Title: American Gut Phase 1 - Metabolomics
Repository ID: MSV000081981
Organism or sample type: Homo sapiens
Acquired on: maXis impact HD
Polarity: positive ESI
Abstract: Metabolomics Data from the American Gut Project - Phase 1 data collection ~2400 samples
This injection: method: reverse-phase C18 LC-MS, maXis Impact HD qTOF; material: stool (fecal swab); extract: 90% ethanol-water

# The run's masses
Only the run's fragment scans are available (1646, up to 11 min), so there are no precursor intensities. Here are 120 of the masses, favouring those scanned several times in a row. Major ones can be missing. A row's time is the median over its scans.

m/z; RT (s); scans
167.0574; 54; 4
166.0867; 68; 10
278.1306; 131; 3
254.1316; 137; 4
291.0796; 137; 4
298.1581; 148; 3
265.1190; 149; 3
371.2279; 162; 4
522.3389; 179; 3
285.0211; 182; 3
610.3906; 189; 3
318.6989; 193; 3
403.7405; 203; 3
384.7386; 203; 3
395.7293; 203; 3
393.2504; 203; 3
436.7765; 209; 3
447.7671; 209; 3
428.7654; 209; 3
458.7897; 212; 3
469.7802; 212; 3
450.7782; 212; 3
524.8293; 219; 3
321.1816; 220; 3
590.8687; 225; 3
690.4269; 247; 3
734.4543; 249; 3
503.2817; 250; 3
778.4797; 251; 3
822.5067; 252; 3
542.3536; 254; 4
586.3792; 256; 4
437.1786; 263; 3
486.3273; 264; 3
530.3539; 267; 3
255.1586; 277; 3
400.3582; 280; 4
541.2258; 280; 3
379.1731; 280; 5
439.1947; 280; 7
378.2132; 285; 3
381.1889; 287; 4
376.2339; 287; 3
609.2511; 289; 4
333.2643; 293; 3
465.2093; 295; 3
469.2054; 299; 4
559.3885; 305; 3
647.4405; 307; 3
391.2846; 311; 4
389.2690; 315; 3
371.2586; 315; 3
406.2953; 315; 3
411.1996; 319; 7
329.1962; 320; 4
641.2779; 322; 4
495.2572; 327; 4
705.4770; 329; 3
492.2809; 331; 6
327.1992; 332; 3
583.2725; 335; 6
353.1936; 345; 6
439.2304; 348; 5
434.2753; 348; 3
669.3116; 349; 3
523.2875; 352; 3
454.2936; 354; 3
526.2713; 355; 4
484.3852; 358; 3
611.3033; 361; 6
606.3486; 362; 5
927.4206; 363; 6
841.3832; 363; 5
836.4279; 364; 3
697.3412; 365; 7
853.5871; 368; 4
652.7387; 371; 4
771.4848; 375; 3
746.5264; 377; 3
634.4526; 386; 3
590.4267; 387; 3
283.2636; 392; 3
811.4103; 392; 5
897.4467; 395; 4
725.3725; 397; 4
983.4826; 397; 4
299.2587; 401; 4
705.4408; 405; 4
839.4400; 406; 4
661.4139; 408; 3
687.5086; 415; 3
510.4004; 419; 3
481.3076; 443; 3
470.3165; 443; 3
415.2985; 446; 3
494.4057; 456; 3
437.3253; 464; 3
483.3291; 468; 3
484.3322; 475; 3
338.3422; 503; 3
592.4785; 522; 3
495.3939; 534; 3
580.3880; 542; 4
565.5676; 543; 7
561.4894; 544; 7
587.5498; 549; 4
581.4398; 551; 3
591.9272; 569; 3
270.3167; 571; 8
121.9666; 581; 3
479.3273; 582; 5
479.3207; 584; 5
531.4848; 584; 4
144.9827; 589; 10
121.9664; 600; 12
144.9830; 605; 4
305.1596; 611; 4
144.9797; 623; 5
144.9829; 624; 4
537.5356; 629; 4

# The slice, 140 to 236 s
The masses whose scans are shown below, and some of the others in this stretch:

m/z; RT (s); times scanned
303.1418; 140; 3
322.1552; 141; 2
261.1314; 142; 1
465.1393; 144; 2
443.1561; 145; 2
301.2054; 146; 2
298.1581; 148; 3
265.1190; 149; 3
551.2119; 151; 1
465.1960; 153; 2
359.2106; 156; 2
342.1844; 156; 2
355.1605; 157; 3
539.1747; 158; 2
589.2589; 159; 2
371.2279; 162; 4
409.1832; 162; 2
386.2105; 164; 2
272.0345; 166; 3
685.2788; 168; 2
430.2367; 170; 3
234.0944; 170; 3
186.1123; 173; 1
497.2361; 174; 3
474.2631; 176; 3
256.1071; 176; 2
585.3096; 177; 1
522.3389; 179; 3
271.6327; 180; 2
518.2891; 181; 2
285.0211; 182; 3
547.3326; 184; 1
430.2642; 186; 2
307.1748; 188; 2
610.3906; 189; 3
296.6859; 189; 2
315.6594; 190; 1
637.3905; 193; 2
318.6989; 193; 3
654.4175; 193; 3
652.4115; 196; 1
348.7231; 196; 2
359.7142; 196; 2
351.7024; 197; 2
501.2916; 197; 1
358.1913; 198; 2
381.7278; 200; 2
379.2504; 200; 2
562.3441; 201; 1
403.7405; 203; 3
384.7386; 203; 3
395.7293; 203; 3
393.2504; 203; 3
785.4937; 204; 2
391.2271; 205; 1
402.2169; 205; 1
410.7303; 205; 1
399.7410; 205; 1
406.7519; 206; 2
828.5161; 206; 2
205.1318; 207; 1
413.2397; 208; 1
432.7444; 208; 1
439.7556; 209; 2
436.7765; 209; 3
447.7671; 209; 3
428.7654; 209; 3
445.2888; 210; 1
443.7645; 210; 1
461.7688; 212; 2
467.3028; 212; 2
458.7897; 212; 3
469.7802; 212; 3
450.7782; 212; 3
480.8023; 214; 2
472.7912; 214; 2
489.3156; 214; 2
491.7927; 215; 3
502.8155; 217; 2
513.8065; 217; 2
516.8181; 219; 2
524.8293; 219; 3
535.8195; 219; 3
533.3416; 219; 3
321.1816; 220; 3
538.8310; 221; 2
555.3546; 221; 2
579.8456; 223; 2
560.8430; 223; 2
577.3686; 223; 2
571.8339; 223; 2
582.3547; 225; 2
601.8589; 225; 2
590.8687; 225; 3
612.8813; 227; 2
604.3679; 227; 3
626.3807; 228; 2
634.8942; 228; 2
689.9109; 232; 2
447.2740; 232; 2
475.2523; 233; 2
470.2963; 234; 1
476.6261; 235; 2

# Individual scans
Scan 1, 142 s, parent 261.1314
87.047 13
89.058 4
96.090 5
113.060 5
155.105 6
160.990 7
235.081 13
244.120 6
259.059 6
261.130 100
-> Composition C10H22NaO6+; not identified further. Another ion of the same compound would help confirm this.

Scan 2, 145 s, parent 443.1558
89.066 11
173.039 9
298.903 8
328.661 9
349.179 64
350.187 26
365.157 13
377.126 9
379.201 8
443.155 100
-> No confident formula. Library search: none.

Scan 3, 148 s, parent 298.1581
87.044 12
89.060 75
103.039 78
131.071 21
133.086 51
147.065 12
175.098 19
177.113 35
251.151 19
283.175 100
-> Fragments with one fitting formula: 89.060 C4H9O2+, 87.044 C4H7O2+. Commonly read as 89.060 (polyethylene glycol unit), though other structures fit. No confident formula. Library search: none.

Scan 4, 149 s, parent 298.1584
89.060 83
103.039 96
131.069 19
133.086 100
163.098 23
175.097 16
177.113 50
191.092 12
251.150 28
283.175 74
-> Fragments with one fitting formula: 89.060 C4H9O2+. Commonly read as 89.060 (polyethylene glycol unit), though other structures fit. No confident formula. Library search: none.

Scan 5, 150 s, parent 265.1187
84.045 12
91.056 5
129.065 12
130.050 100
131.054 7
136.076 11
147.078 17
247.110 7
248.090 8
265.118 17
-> [M+H]+, C13H16N2O4, O=C(Cc1ccccc1)NC(CCC(N)=O)C(=O)O, Phenylacetylglutamine [level 2].
Peaks:
  84.045 C4H6NO+
  129.065 C5H9N2O2+
  130.050 C5H8NO3+
  136.076 C8H10NO+
  265.118 C13H17N2O4+ precursor

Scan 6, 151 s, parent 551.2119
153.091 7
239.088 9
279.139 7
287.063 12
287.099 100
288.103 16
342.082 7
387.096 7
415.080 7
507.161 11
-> Appears at about the same time as scan 5, and the two masses fit one molecule, C13H16N2O4, as [M+H]+ there and [2M+Na]+ here. [2M+Na]+ of C13H16N2O4, probably Phenylacetylglutamine, NC(=O)CCC(NC(=O)Cc1ccccc1)C(=O)O. Another ion of the same compound would help confirm this.
Peaks:
  153.091 C9H13O2+
  279.139 C19H19O2+
  507.161 C24H26N3NaO8+•

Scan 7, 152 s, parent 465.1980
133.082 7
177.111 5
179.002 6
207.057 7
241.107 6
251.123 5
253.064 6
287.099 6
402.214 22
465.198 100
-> Tentative composition C21H29N4O8+. A better scan would help confirm this.

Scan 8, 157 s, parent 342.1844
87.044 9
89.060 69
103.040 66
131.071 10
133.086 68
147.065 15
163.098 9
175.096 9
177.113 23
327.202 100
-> Probably not a sample metabolite as such: magnesium adduct ion, MgC18H28N3S+.

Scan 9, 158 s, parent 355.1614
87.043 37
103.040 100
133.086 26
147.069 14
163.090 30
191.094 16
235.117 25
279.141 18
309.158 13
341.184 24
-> Tentative composition C14H27O10+. A better scan would help confirm this.

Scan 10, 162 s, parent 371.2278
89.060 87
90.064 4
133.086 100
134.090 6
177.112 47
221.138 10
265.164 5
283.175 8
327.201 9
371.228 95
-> Composition C16H35O9+; not identified further.
Peaks:
  89.060 C4H9O2+
  221.138 C10H21O5+
  265.164 C12H25O6+
  283.175 C12H27O7+
  327.201 C14H31O8+
  371.228 C16H35O9+ precursor

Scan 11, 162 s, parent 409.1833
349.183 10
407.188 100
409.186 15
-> Composition C16H34KO9+; not identified further. Another ion of the same compound would help confirm this. Some main peaks are unassigned, so the spectrum may be mixed.

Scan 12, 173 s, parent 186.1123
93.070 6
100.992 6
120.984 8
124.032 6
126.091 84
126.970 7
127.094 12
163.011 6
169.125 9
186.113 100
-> Likely formula C9H15NO3 ([M+H]+, ion C9H16NO3+).
Peaks:
  93.070 C7H9+
  126.091 C7H12NO+
  186.113 C9H16NO3+ precursor

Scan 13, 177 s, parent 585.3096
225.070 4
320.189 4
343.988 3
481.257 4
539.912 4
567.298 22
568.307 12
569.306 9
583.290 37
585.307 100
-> Losses from the precursor: H2O to 567.298. No confident formula. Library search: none.

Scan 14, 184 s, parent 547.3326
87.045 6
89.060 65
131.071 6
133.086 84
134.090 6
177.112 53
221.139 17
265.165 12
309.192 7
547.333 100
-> Composition C24H51O13+; not identified further. Class: Organooxygen compounds.
Peaks:
  87.045 C4H7O2+
  89.060 C4H9O2+
  221.139 C10H21O5+
  265.165 C12H25O6+
  309.192 C14H29O7+
  547.333 C24H51O13+ precursor

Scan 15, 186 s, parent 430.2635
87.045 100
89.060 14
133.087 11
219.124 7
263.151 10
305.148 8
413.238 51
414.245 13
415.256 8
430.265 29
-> Likely formula C18H36O10 ([M+NH4]+, ion C18H40NO10+).
Candidates for C18H36O10 [M+NH4]+, with the chance of each:
  CC(=O)OCCOCCOCCOCCOCCOCCOCCOCCO (in silico): 20%
  something else: 80%
Peaks:
  87.045 C4H7O2+
  89.060 C4H9O2+
  413.238 C18H37O10+
  430.265 C18H40NO10+ precursor

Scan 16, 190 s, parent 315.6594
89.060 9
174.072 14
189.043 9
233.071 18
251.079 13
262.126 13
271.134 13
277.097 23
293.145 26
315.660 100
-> Fragments with one fitting formula: 89.060 C4H9O2+. Commonly read as 89.060 (polyethylene glycol unit), though other structures fit. No confident formula. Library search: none.

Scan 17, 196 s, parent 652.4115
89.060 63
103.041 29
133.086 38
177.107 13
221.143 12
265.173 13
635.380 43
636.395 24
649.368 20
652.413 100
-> Composition C28H62NO15+; not identified further.
Peaks:
  89.060 C4H9O2+
  635.380 C28H59O15+
  652.413 C28H62NO15+ precursor

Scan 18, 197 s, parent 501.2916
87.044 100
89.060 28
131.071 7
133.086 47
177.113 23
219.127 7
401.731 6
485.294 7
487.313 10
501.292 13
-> Composition C22H45O12+; not identified further. Class: Carboxylic acids and derivatives.
Peaks:
  87.044 C4H7O2+
  89.060 C4H9O2+
  501.292 C22H45O12+ precursor

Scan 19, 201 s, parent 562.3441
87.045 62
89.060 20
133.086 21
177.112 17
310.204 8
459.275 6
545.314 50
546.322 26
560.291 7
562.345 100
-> Likely formula C24H48O13 ([M+NH4]+, ion C24H52NO13+).
Candidates for C24H48O13 [M+NH4]+, with the chance of each:
  CC(=O)OCCOCCOCCOCCOCCOCCOCCOCCOCCOCCOCCO (in silico): 21%
  something else: 79%
Peaks:
  87.045 C4H7O2+
  89.060 C4H9O2+
  545.314 C24H49O13+
  562.345 C24H52NO13+ precursor

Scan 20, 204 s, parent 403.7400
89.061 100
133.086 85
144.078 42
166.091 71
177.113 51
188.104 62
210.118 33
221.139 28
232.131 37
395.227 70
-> No confident formula. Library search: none.

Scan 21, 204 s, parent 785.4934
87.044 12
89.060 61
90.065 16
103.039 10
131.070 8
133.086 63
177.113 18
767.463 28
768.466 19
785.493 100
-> [M+NH4]+ of C34H70O18, probably HO-PEG17-OH, OCCOCCOCCOCCOCCOCCOCCOCCOCCOCCOCCOCCOCCOCCOCCOCCOCCO. The selected precursor is its M+1 isotope peak.

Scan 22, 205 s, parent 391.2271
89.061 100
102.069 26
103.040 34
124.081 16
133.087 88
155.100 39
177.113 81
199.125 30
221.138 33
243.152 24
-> Probably not a sample metabolite as such: magnesium adduct ion, MgC14H36N2O7Na+.

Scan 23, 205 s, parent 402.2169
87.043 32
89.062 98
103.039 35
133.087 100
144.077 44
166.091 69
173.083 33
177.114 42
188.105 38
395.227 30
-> Probably not a sample metabolite as such: magnesium adduct ion, MgC12H34N4O9+.

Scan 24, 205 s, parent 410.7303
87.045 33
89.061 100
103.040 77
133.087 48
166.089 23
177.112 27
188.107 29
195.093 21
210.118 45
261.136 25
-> Fragments with one fitting formula: 87.045 C4H7O2+. No confident formula. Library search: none.

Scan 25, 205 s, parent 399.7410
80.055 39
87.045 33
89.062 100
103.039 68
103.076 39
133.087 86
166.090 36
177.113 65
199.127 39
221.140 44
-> Fragments with one fitting formula: 103.076 C5H11O2+, 103.039 C4H7O3+. No confident formula. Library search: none.

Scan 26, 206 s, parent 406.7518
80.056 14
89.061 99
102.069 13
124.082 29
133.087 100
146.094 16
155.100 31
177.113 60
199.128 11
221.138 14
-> No confident formula. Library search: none.

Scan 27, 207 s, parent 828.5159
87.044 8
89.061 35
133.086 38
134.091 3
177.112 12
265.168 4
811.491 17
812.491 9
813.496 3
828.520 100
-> [M+NH4]+ of C36H74O19; best candidate, uncertain: OCCOCCOCCOCCOCCOCCOCCOCCOCCOCCOCCOCCOCCOCCOCCOCCOCCOCCO. Class: Organooxygen compounds.
Candidates for C36H74O19 [M+NH4]+, with the chance of each:
  OCCOCCOCCOCCOCCOCCOCCOCCOCCOCCOCCOCCOCCOCCOCCOCCOCCOCCO: 61%
  something else: 39%
Peaks:
  87.044 C4H7O2+
  265.168 C15H23NO3+•
  811.491 C36H75O19+
  828.520 C36H78NO19+ precursor

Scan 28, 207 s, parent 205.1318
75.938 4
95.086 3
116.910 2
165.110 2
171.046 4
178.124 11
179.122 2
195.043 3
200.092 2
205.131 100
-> Composition C10H18N2NaO+; not identified further. A better scan would help confirm this.

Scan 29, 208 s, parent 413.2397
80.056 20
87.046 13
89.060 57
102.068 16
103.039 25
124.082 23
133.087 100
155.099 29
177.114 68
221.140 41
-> Probably not a sample metabolite as such: magnesium adduct ion, MgC15H39N3O6S+.

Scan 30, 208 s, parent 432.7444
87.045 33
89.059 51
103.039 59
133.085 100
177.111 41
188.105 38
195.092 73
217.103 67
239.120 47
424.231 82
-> Fragments with one fitting formula: 103.039 C4H7O3+, 89.059 C4H9O2+. Commonly read as 89.059 (polyethylene glycol unit), though other structures fit. No confident formula. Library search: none.

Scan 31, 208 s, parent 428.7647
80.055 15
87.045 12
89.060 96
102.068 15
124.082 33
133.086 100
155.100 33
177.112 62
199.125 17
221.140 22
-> Fragments with one fitting formula: 89.060 C4H9O2+. Commonly read as 89.060 (polyethylene glycol unit), though other structures fit. No confident formula. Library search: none.

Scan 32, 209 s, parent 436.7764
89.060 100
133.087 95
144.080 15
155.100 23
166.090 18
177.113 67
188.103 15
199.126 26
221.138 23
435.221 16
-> Fragments with one fitting formula: 144.080 C10H10N+, 89.060 C4H9O2+. Commonly read as 89.060 (polyethylene glycol unit), though other structures fit. No confident formula. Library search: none.

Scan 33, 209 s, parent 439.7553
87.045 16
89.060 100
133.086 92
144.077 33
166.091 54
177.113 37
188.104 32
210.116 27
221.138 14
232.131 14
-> Fragments with one fitting formula: 89.060 C4H9O2+. Commonly read as 89.060 (polyethylene glycol unit), though other structures fit. No confident formula. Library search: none.

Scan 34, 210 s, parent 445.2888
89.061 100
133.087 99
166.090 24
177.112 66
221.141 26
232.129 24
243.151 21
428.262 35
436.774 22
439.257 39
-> Losses from the precursor: NH3 to 428.262. No confident formula. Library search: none.

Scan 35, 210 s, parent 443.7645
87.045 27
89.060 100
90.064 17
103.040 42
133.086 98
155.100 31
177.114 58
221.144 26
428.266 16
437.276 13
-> Fragments with one fitting formula: 89.060 C4H9O2+, 87.045 C4H7O2+. Commonly read as 89.060 (polyethylene glycol unit), though other structures fit. No confident formula. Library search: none.

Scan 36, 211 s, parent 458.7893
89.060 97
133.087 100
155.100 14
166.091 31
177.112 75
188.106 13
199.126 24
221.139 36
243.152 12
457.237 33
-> Fragments with one fitting formula: 89.060 C4H9O2+. Commonly read as 89.060 (polyethylene glycol unit), though other structures fit. No confident formula. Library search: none.

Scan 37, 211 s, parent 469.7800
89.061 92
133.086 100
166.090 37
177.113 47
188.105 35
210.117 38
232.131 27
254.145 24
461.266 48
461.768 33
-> No confident formula. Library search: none.

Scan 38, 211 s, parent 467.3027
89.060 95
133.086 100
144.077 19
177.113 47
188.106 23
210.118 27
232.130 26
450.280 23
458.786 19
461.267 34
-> Tentative composition C26H43O7+. A better scan would help confirm this.

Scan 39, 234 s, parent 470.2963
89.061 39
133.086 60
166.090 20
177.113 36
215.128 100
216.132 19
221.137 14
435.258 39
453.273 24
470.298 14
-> Likely formula C21H40O10 ([M+NH4]+, ion C21H44NO10+).
Candidates for C21H40O10 [M+NH4]+, with the chance of each:
  O=C(O)CCCCCCCC(=O)OCCOCCOCCOCCOCCOCCO (in silico): 17%
  something else: 83%
Peaks:
  215.128 C11H19O4+
  221.137 C10H21O5+
  435.258 C21H39O9+
  470.298 C21H44NO10+ precursor

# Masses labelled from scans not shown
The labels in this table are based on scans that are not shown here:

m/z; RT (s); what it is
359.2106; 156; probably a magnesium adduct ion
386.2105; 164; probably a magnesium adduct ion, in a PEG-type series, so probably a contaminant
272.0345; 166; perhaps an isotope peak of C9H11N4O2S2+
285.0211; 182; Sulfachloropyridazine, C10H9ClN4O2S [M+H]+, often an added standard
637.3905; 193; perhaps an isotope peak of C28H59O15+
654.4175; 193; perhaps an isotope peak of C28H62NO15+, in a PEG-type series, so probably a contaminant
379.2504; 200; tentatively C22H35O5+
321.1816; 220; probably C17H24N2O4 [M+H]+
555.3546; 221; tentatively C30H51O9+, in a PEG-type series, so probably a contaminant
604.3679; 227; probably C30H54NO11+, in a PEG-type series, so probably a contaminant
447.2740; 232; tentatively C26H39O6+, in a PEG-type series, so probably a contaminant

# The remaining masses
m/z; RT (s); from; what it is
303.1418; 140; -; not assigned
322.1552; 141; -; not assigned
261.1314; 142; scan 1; probably C10H22NaO6+
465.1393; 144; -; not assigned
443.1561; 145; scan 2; not assigned
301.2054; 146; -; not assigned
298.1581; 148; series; probably a PEG-type polymer or detergent, one of a series with steps of C2H4O
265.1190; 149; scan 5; putatively Phenylacetylglutamine, C13H16N2O4 [M+H]+
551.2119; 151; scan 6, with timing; probably [2M+Na]+ of the molecule that gives 265.1190 (putatively Phenylacetylglutamine)
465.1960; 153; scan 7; tentatively C21H29N4O8+
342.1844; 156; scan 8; probably a magnesium adduct ion, in a PEG-type series, so probably a contaminant
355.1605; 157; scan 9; tentatively C14H27O10+
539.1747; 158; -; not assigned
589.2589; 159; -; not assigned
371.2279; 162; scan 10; C16H35O9+
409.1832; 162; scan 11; probably C16H34KO9+ (the spectrum may be mixed)
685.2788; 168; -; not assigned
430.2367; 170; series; probably a PEG-type polymer or detergent, one of a series with steps of C2H4O
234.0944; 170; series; probably a PEG-type polymer or detergent, one of a series with steps of C2H4O
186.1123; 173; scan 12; probably C9H15NO3 [M+H]+
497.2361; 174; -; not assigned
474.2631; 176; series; probably a PEG-type polymer or detergent, one of a series with steps of C2H4O
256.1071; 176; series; probably a PEG-type polymer or detergent, one of a series with steps of C2H4O
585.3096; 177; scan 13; not assigned
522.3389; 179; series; probably a PEG-type polymer or detergent, one of a series with steps of C2H4O
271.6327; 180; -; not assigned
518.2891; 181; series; probably a PEG-type polymer or detergent, one of a series with steps of C2H4O
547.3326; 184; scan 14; C24H51O13+
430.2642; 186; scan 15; probably C18H36O10 [M+NH4]+
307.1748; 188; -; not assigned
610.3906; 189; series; probably a PEG-type polymer or detergent, one of a series with steps of C2H4O
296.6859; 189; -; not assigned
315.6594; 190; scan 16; not assigned
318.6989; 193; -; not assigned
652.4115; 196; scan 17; C28H62NO15+
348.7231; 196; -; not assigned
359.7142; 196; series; probably a PEG-type polymer or detergent, one of a series with steps of C2H4O
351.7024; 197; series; probably a PEG-type polymer or detergent, one of a series with steps of C2H4O
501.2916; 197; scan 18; C22H45O12+, in a PEG-type series, so probably a contaminant
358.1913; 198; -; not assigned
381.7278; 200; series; probably a PEG-type polymer or detergent, one of a series with steps of C2H4O
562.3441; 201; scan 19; probably C24H48O13 [M+NH4]+
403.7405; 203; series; probably a PEG-type polymer or detergent, one of a series with steps of C2H4O
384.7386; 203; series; probably a PEG-type polymer or detergent, one of a series with steps of C2H4O
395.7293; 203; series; probably a PEG-type polymer or detergent, one of a series with steps of C2H4O
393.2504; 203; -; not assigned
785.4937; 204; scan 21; perhaps an isotope peak of C34H74NO18+
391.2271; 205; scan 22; probably a magnesium adduct ion, in a PEG-type series, so probably a contaminant
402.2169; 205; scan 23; probably a magnesium adduct ion
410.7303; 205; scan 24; not assigned
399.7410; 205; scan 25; not assigned
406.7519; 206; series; probably a PEG-type polymer or detergent, one of a series with steps of C2H4O
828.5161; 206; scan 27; tentatively OCCOCCOCCOCCOCCOCCOCCOCCOCCOCCOCCOCCOCCOCCOCCOCCOCCOCCO, C36H74O19 [M+NH4]+, usually a lab contaminant
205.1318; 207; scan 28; probably C10H18N2NaO+
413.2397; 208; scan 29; probably a magnesium adduct ion, in a PEG-type series, so probably a contaminant
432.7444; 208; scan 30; not assigned
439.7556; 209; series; probably a PEG-type polymer or detergent, one of a series with steps of C2H4O
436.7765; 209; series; probably a PEG-type polymer or detergent, one of a series with steps of C2H4O
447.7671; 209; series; probably a PEG-type polymer or detergent, one of a series with steps of C2H4O
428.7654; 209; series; probably a PEG-type polymer or detergent, one of a series with steps of C2H4O
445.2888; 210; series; probably a PEG-type polymer or detergent, one of a series with steps of C2H4O
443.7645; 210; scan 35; not assigned
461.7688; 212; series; probably a PEG-type polymer or detergent, one of a series with steps of C2H4O
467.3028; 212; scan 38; tentatively C26H43O7+, in a PEG-type series, so probably a contaminant
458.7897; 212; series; probably a PEG-type polymer or detergent, one of a series with steps of C2H4O
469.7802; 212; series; probably a PEG-type polymer or detergent, one of a series with steps of C2H4O
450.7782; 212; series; probably a PEG-type polymer or detergent, one of a series with steps of C2H4O
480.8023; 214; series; probably a PEG-type polymer or detergent, one of a series with steps of C2H4O
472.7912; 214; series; probably a PEG-type polymer or detergent, one of a series with steps of C2H4O
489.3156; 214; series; probably a PEG-type polymer or detergent, one of a series with steps of C2H4O
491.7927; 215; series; probably a PEG-type polymer or detergent, one of a series with steps of C2H4O
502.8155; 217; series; probably a PEG-type polymer or detergent, one of a series with steps of C2H4O
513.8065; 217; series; probably a PEG-type polymer or detergent, one of a series with steps of C2H4O
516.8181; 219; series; probably a PEG-type polymer or detergent, one of a series with steps of C2H4O
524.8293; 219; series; probably a PEG-type polymer or detergent, one of a series with steps of C2H4O
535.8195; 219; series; probably a PEG-type polymer or detergent, one of a series with steps of C2H4O
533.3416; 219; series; probably a PEG-type polymer or detergent, one of a series with steps of C2H4O
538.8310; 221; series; probably a PEG-type polymer or detergent, one of a series with steps of C2H4O
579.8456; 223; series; probably a PEG-type polymer or detergent, one of a series with steps of C2H4O
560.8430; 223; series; probably a PEG-type polymer or detergent, one of a series with steps of C2H4O
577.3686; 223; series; probably a PEG-type polymer or detergent, one of a series with steps of C2H4O
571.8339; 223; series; probably a PEG-type polymer or detergent, one of a series with steps of C2H4O
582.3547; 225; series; probably a PEG-type polymer or detergent, one of a series with steps of C2H4O
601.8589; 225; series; probably a PEG-type polymer or detergent, one of a series with steps of C2H4O
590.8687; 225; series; probably a PEG-type polymer or detergent, one of a series with steps of C2H4O
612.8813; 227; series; probably a PEG-type polymer or detergent, one of a series with steps of C2H4O
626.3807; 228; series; probably a PEG-type polymer or detergent, one of a series with steps of C2H4O
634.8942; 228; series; probably a PEG-type polymer or detergent, one of a series with steps of C2H4O
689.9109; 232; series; probably a PEG-type polymer or detergent, one of a series with steps of C2H4O
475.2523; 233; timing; probably [M+Na]+ of the molecule that gives 470.2963 (C21H40O10)
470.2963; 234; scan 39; probably C21H40O10 [M+NH4]+
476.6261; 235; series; probably a PEG-type polymer or detergent, one of a series with steps of C2H4O

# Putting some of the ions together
- At 149 s, 2 masses probably come from one molecule, putatively Phenylacetylglutamine (C13H16N2O4): 265.1190 [M+H]+ and 551.2119 [2M+Na]+.
- At 234 s, 2 masses probably come from one molecule, C21H40O10: 470.2963 [M+NH4]+ and 475.2523 [M+Na]+.